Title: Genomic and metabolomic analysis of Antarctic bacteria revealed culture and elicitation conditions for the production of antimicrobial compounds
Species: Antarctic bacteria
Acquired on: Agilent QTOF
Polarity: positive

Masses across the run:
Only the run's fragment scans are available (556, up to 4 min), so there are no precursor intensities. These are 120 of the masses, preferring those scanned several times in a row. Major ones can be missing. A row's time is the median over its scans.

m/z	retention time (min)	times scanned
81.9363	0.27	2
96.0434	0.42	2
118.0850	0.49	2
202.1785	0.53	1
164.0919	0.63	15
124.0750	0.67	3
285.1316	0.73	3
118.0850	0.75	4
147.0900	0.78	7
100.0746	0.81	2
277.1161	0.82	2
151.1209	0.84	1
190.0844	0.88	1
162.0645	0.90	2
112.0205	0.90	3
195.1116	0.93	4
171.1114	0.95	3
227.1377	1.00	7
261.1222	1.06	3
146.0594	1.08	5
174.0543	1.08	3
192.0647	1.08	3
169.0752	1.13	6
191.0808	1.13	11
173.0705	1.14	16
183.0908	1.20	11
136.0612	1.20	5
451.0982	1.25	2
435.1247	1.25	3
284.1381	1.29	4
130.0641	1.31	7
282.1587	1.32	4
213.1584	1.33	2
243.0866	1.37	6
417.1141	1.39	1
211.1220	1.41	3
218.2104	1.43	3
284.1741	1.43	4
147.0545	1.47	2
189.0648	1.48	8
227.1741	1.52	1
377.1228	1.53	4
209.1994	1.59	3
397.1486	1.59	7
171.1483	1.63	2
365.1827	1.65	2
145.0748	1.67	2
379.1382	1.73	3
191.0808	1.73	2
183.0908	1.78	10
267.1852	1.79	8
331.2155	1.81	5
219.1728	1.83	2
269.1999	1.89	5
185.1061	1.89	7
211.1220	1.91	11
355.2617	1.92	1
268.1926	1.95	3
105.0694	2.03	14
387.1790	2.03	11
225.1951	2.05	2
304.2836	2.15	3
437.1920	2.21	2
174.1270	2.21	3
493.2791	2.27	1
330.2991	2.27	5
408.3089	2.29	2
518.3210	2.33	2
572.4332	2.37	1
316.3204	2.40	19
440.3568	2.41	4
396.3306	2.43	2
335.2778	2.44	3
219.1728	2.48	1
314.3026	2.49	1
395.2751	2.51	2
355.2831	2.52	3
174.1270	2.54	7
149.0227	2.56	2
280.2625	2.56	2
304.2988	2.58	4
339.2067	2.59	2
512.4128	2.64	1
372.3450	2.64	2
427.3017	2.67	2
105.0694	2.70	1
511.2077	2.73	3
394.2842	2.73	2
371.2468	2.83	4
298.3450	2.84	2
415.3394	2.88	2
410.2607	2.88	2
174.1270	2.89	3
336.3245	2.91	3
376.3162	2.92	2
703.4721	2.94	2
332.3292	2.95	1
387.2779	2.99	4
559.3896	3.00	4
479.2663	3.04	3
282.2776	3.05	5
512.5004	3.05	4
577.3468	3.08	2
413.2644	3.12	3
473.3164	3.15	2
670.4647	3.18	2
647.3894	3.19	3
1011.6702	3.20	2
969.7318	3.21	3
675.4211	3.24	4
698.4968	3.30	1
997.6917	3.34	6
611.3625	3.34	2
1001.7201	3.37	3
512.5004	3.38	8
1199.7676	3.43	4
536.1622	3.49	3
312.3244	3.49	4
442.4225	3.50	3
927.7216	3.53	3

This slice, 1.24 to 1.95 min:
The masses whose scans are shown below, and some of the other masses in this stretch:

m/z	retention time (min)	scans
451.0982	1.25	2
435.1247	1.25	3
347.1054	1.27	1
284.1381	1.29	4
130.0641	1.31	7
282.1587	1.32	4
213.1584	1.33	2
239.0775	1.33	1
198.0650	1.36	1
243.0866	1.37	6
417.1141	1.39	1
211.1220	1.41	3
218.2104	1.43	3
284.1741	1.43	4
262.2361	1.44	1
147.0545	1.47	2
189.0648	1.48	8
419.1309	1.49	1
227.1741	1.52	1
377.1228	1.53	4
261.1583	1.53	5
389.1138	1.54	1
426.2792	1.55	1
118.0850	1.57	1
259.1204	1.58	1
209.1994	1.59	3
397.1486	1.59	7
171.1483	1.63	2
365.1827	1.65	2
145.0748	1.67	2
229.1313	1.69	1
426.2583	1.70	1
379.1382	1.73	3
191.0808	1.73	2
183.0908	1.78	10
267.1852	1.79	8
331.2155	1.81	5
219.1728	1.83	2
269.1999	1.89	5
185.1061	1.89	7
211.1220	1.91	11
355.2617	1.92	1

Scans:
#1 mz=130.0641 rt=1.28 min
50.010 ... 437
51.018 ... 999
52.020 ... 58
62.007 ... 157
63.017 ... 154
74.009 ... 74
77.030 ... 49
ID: Tentative composition C9H8N+. Much of the strong signal is not assigned to this ion.

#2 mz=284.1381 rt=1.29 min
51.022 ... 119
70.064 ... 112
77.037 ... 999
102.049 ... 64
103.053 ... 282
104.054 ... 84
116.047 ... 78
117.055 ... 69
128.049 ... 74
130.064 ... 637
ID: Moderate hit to cyclo(L-Trp-L-Pro), O=C1NC(Cc2c[nH]c3ccccc23)C(=O)N2CCCC12; C16H17N3O2 as [M+H]+. The formula is firmer than the structure.
Annotated peaks:
m/z 51.022 C4H3+
m/z 70.064 C4H8N+
m/z 77.037 C6H5+
m/z 103.053 C8H7+ (loss of C8H11N3O2)
m/z 128.049 C9H6N+ (loss of C7H12N2O2)
m/z 130.064 C9H8N+ (loss of C7H10N2O2)

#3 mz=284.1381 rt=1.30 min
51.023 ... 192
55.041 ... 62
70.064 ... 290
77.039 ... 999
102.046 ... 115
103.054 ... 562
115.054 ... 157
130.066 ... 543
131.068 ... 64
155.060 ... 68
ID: [M+H]+ of C16H17N3O2; probably cyclo(L-Trp-L-Pro), O=C1NC(Cc2c[nH]c3ccccc23)C(=O)N2CCCC12 or a near isomer. Confidence 0.80.
Annotated peaks:
m/z 51.023 C4H3+
m/z 70.064 C4H8N+
m/z 77.039 C6H5+
m/z 103.054 C8H7+ (loss of C8H11N3O2)
m/z 115.054 C9H7+ (loss of C7H11N3O2)
m/z 155.060 C10H7N2+ (loss of C6H11NO2)

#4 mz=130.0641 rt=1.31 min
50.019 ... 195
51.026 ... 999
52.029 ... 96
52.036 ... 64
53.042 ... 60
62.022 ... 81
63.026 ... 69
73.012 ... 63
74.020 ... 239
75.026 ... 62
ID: The ion is C9H8N+. Much of the strong signal is not assigned to this ion.

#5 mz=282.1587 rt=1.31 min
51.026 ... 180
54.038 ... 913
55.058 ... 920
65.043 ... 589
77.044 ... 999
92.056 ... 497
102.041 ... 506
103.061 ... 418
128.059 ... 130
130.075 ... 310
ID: The ion is C17H20N3O+. This scan alone may not settle the call. Much of the strong signal is not assigned to this ion.

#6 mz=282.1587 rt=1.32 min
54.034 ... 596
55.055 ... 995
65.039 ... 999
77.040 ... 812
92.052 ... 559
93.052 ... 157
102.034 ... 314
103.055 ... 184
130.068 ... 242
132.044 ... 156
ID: Ion C17H20N3O+, likely [M+H]+ of C17H19N3O; structure open. Confidence 0.88.
Annotated peaks:
m/z 54.034 C3H4N+
m/z 55.055 C4H7+
m/z 65.039 C5H5+
m/z 102.034 C7H4N+ (loss of C10H16N2O)
m/z 103.055 C8H7+ (loss of C9H13N3O)
m/z 132.044 C8H6NO+ (loss of C9H14N2)

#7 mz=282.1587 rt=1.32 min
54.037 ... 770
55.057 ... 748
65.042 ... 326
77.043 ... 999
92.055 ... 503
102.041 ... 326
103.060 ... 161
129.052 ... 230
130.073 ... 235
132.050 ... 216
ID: The ion is C17H20N3O+. This scan alone may not settle the call. Much of the strong signal is not assigned to this ion.

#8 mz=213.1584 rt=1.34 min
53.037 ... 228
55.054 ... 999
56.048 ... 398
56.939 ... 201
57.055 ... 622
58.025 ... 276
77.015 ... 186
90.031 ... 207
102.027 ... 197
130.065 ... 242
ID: The ion is C11H21N2O2+. This scan alone may not settle the call. Confidence 0.97.
Annotated peaks:
m/z 53.037 C4H5+ (loss of C7H16N2O2)
m/z 55.054 C4H7+ (loss of C7H14N2O2)
m/z 56.048 C3H6N+ (loss of C8H15NO2)
m/z 77.015 C4HN2+

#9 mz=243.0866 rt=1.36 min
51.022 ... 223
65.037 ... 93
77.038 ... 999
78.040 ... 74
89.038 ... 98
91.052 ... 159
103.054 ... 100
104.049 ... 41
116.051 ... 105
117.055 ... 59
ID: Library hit: lumichrome; C12H10N4O2; [M+H]+; Cc1cc2nc3[nH]c(=O)[nH]c(=O)c3nc2cc1C. Regioisomers cannot be ruled out by MS2.
Annotated peaks:
m/z 51.022 C4H3+ (loss of C8H8N4O2)
m/z 65.037 C5H5+ (loss of C7H6N4O2)
m/z 77.038 C6H5+ phenyl
m/z 89.038 C7H5+ (loss of C5H6N4O2)
m/z 91.052 C7H7+ (loss of C5H4N4O2)
m/z 103.054 C8H7+ (loss of C4H4N4O2)
m/z 104.049 C7H6N+ (loss of C5H5N3O2)

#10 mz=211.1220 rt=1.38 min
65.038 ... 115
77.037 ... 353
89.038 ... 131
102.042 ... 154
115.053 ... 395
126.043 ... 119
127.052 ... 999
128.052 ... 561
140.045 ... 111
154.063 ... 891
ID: Ion C14H15N2+, likely [M+H]+ of C14H14N2; structure open. Much of the strong signal is not assigned to this ion.

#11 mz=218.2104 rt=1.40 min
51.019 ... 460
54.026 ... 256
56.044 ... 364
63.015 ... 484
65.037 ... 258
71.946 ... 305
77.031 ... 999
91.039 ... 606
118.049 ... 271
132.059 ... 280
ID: Tentative composition C12H28NO2+. This scan alone may not settle the call. Much of the strong signal is not assigned to this ion.

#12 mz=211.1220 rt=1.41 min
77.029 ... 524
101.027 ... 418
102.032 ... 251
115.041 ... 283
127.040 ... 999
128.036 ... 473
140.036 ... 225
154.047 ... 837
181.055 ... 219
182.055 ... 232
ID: The ion is C14H15N2+. This scan alone may not settle the call. Much of the strong signal is not assigned to this ion.

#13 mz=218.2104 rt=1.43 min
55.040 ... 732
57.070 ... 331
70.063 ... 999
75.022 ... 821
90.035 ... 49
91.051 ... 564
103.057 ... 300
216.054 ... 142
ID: Tentative composition C12H28NO2+. This scan alone may not settle the call. Much of the strong signal is not assigned to this ion.

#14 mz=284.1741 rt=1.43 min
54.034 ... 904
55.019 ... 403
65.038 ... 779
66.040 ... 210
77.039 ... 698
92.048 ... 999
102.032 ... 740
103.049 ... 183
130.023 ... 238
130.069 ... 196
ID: Tentative composition C17H22N3O+. Confidence 0.58.
Annotated peaks:
m/z 54.034 C3H4N+
m/z 55.019 C3H3O+
m/z 65.038 C5H5+
m/z 77.039 C6H5+
m/z 92.048 C6H6N+ (loss of C11H16N2O)

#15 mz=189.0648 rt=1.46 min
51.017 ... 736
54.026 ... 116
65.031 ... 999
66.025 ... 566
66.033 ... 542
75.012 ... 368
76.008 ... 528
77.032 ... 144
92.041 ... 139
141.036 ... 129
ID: The ion is C10H9N2O2+. This scan alone may not settle the call. Much of the strong signal is not assigned to this ion.

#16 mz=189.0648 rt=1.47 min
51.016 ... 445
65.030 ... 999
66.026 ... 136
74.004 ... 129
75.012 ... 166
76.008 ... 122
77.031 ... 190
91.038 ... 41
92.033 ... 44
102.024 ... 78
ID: The ion is C10H9N2O2+. This scan alone may not settle the call. Much of the strong signal is not assigned to this ion.

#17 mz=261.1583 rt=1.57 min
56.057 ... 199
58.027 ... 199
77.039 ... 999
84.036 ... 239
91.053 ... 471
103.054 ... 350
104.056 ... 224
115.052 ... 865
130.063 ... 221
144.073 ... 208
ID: Ion C15H21N2O2+, likely [M+H]+ of C15H20N2O2; structure open. This scan alone may not settle the call. Confidence 0.73.
Annotated peaks:
m/z 58.027 C2H4NO+
m/z 77.039 C6H5+ (loss of C9H16N2O2)
m/z 91.053 C7H7+ (loss of C8H14N2O2)
m/z 103.054 C8H7+ (loss of C7H14N2O2)
m/z 115.052 C9H7+ (loss of C6H14N2O2)
m/z 130.063 C9H8N+ (loss of C6H13NO2)

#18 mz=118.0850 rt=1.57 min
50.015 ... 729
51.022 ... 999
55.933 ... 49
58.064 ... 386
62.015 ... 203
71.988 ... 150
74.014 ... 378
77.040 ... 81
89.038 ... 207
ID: Tentative composition C5H12NO2+. Confidence 0.67. Class: Carboxylic acids and derivatives.
Annotated peaks:
m/z 51.022 C4H3+
m/z 58.064 C3H8N+ (loss of C2H4O2)

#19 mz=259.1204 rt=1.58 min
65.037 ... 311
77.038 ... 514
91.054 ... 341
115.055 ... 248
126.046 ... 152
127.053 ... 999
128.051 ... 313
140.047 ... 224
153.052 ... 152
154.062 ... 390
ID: Ion C18H15N2+, likely [M+H]+ of C18H14N2; structure open. This scan alone may not settle the call. Confidence 0.84.
Candidates for C18H14N2 [M+H]+, with the chance of each:
1-benzyl-9H-pyrido[3,4-b]indole, c1ccc(Cc2nccc3c2[nH]c2ccccc23)cc1 (0.07)
Marinoquinoline C, c1ccc(Cc2nc3ccccc3c3cc[nH]c23)cc1 (0.03)
none of these (0.90)
Annotated peaks:
m/z 65.037 C5H5+ (loss of C13H10N2)
m/z 77.038 C6H5+ (loss of C12H10N2)
m/z 91.054 C7H7+ (loss of C11H8N2)
m/z 115.055 C9H7+ (loss of C9H8N2)
m/z 127.053 C10H7+ (loss of C8H8N2)

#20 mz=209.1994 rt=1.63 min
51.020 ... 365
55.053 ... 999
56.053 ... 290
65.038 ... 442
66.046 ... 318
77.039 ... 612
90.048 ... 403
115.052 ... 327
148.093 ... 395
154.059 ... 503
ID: The ion is C13H25N2+. This scan alone may not settle the call. Much of the strong signal is not assigned to this ion.

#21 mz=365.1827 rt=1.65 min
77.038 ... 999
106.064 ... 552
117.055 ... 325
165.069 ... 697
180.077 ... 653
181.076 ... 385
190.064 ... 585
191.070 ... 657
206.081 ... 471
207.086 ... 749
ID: Ion C22H25N2O3+, likely [M+H]+ of C22H24N2O3; structure open. This scan alone may not settle the call. Confidence 0.88.
Annotated peaks:
m/z 77.038 C6H5+
m/z 106.064 C7H8N+
m/z 117.055 C5H9O3+
m/z 165.069 C13H9+
m/z 181.076 C12H9N2+ (loss of C10H16O3)
m/z 190.064 C14H8N+ (loss of C8H17NO3)
m/z 191.070 C11H11O3+ (loss of C11H14N2)
m/z 206.081 C11H12NO3+ (loss of C11H13N)

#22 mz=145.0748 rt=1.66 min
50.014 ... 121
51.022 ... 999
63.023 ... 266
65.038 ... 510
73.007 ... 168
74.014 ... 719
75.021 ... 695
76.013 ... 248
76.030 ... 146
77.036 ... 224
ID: Ion C9H9N2+, likely [M+H]+ of C9H8N2; structure open. Confidence 0.92.
Annotated peaks:
m/z 51.022 C4H3+ (loss of C5H6N2)
m/z 63.023 C5H3+ (loss of C4H6N2)
m/z 65.038 C5H5+ (loss of C4H4N2)

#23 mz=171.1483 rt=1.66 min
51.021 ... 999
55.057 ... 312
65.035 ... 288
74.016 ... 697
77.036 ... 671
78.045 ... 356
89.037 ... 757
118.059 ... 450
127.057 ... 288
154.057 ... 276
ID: Tentative composition C9H19N2O+. This scan alone may not settle the call. Much of the strong signal is not assigned to this ion.

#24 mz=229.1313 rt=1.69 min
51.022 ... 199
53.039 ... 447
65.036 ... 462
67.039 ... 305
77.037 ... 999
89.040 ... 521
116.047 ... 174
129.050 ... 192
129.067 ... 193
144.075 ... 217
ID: Tentative composition C14H17N2O+. This scan alone may not settle the call. Much of the strong signal is not assigned to this ion.

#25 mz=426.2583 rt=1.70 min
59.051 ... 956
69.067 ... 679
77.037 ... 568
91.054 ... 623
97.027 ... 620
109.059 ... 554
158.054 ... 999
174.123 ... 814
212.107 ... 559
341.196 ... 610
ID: Low-mass fragments fit 91.054 C7H7+.

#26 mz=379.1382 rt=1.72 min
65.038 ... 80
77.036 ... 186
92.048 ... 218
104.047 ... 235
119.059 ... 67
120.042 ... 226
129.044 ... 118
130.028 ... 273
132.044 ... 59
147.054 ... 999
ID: Tentative composition C20H19N4O4+. Confidence 0.61.
Annotated peaks:
m/z 65.038 C5H5+
m/z 92.048 C6H6N+
m/z 119.059 C7H7N2+
m/z 129.044 C8H5N2+
m/z 132.044 C8H6NO+
m/z 147.054 C8H7N2O+

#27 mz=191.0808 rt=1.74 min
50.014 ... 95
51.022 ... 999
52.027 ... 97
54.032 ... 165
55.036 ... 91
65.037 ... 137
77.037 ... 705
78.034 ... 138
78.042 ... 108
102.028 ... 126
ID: Ion C10H11N2O2+, likely [M+H]+ of C10H10N2O2; structure open. This scan alone may not settle the call. Confidence 0.86.
Annotated peaks:
m/z 51.022 C4H3+ (loss of C6H8N2O2)
m/z 65.037 C5H5+ (loss of C5H6N2O2)
m/z 77.037 C6H5+ (loss of C4H6N2O2)
m/z 78.034 C5H4N+ (loss of C5H7NO2)

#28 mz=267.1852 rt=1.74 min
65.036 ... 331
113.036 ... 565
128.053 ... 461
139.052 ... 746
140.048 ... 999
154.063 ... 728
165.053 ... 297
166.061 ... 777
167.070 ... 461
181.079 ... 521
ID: Likely calcium adduct ion: CaC14H29NO+. Confidence 0.55.

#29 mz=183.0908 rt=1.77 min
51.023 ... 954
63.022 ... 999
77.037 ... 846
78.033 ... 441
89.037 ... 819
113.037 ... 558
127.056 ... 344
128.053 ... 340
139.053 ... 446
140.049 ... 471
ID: Ion C12H11N2+, likely [M+H]+ of C12H10N2; structure open. Confidence 0.97.
Candidates for C12H10N2 [M+H]+, with the chance of each:
5,10-dihydrophenazine, c1ccc2c(c1)Nc1ccccc1N2 (0.07)
9H-carbazol-3-amine, Nc1ccc2[nH]c3ccccc3c2c1 (0.05)
none of these (0.88)
Annotated peaks:
m/z 51.023 C4H3+ (loss of C8H8N2)
m/z 63.022 C5H3+ (loss of C7H8N2)
m/z 77.037 C6H5+ (loss of C6H6N2)
m/z 78.033 C5H4N+ (loss of C7H7N)
m/z 89.037 C7H5+ (loss of C5H6N2)
m/z 113.037 C9H5+ (loss of C3H6N2)
m/z 139.053 C11H7+ (loss of CH4N2)
m/z 140.049 C10H6N+ (loss of C2H5N)

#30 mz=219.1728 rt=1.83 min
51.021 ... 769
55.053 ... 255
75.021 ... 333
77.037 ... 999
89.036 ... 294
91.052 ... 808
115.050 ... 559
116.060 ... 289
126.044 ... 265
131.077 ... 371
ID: Tentative composition C15H23O+. This scan alone may not settle the call. Much of the strong signal is not assigned to this ion.

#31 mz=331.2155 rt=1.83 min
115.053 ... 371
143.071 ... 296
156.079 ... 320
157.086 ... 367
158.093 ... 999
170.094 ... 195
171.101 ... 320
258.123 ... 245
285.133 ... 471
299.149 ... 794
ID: Tentative composition C23H27N2+. This scan alone may not settle the call. Much of the strong signal is not assigned to this ion.

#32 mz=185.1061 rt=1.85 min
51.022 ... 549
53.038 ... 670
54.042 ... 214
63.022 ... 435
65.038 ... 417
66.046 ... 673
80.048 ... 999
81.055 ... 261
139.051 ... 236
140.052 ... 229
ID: Ion C12H13N2+, likely [M+H]+ of C12H12N2; structure open. Confidence 0.97.
Annotated peaks:
m/z 51.022 C4H3+ (loss of C8H10N2)
m/z 53.038 C4H5+ (loss of C8H8N2)
m/z 63.022 C5H3+ (loss of C7H10N2)
m/z 65.038 C5H5+ (loss of C7H8N2)
m/z 80.048 C5H6N+ (loss of C7H7N)

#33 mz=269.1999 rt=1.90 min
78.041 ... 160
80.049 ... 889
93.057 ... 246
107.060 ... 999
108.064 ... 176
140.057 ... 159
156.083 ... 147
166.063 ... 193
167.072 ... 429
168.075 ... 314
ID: Ion C18H25N2+, likely [M+H]+ of C18H24N2; structure open. This scan alone may not settle the call. Confidence 0.93.
Candidates for C18H24N2 [M+H]+, with the chance of each:
6PPD, CC(C)CC(C)Nc1ccc(Nc2ccccc2)cc1 (0.22)
4-N-hexan-2-yl-1-N-phenylbenzene-1,4-diamine, CCCCC(C)Nc1ccc(Nc2ccccc2)cc1 (0.11)
none of these (0.67)
Annotated peaks:
m/z 80.049 C5H6N+ (loss of C13H19N)
m/z 107.060 C6H7N2+ (loss of C12H18)

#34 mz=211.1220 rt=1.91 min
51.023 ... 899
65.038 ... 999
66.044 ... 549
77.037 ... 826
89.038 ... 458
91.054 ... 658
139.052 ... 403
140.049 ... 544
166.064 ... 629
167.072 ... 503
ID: Ion C14H15N2+, likely [M+H]+ of C14H14N2; structure open. Confidence 0.88.
Candidates for C14H14N2 [M+H]+, with the chance of each:
N,N-diphenylaziridin-1-amine, c1ccc(N(c2ccccc2)N2CC2)cc1 (0.07)
2-ethenyl-1,1-diphenylhydrazine, C=CNN(c1ccccc1)c1ccccc1 (0.05)
none of these (0.88)
Annotated peaks:
m/z 51.023 C4H3+ (loss of C10H12N2)
m/z 65.038 C5H5+ (loss of C9H10N2)
m/z 77.037 C6H5+ (loss of C8H10N2)
m/z 89.038 C7H5+ (loss of C7H10N2)
m/z 91.054 C7H7+ (loss of C7H8N2)
m/z 140.049 C10H6N+ (loss of C4H9N)
m/z 166.064 C12H8N+ (loss of C2H7N)

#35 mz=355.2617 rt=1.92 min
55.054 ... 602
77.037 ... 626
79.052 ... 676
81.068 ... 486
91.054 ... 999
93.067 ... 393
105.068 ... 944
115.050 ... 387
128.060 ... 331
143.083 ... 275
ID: The ion is C24H35O2+. Another ion of the same compound would help confirm this. Confidence 0.94.
Annotated peaks:
m/z 55.054 C4H7+
m/z 77.037 C6H5+
m/z 79.052 C6H7+
m/z 91.054 C7H7+
m/z 105.068 C8H9+

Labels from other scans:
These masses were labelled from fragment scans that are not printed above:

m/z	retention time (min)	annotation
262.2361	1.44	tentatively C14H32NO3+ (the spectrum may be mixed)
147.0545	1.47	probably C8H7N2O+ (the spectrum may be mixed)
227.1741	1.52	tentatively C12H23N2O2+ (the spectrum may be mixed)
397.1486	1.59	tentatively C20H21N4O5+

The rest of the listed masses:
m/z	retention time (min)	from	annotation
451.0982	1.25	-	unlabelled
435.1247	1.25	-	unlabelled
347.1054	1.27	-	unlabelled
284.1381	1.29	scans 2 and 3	likely cyclo(L-Trp-L-Pro) or an isomer, C16H17N3O2 [M+H]+
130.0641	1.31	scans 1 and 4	tentatively C9H8N+ (the spectrum may be mixed)
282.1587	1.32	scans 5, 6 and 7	probably C17H19N3O [M+H]+
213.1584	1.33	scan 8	probably C11H21N2O2+
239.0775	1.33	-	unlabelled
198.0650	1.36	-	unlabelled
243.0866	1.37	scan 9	putatively lumichrome, C12H10N4O2 [M+H]+
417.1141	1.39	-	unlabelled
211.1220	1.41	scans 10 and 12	probably C14H14N2 [M+H]+ (the spectrum may be mixed)
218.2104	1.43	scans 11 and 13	tentatively C12H28NO2+ (the spectrum may be mixed)
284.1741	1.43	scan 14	tentatively C17H22N3O+
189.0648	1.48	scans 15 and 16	probably C10H9N2O2+ (the spectrum may be mixed)
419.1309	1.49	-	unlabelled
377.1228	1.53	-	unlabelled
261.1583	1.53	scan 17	probably C15H20N2O2 [M+H]+
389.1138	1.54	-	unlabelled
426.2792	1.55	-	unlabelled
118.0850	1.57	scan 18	tentatively C5H12NO2+
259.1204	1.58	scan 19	probably C18H14N2 [M+H]+
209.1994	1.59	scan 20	probably C13H25N2+ (the spectrum may be mixed)
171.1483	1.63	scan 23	tentatively C9H19N2O+ (the spectrum may be mixed)
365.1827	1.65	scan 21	probably C22H24N2O3 [M+H]+
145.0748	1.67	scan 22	probably C9H8N2 [M+H]+
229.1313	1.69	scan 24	tentatively C14H17N2O+ (the spectrum may be mixed)
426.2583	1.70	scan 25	unlabelled
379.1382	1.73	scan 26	tentatively C20H19N4O4+
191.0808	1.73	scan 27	probably C10H10N2O2 [M+H]+
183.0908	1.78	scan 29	probably C12H10N2 [M+H]+
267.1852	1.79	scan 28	probably a calcium adduct ion
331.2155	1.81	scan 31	tentatively C23H27N2+ (the spectrum may be mixed)
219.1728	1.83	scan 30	tentatively C15H23O+ (the spectrum may be mixed)
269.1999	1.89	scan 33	probably C18H24N2 [M+H]+
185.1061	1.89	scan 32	probably C12H12N2 [M+H]+
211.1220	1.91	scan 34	probably C14H14N2 [M+H]+
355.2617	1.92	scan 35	probably C24H35O2+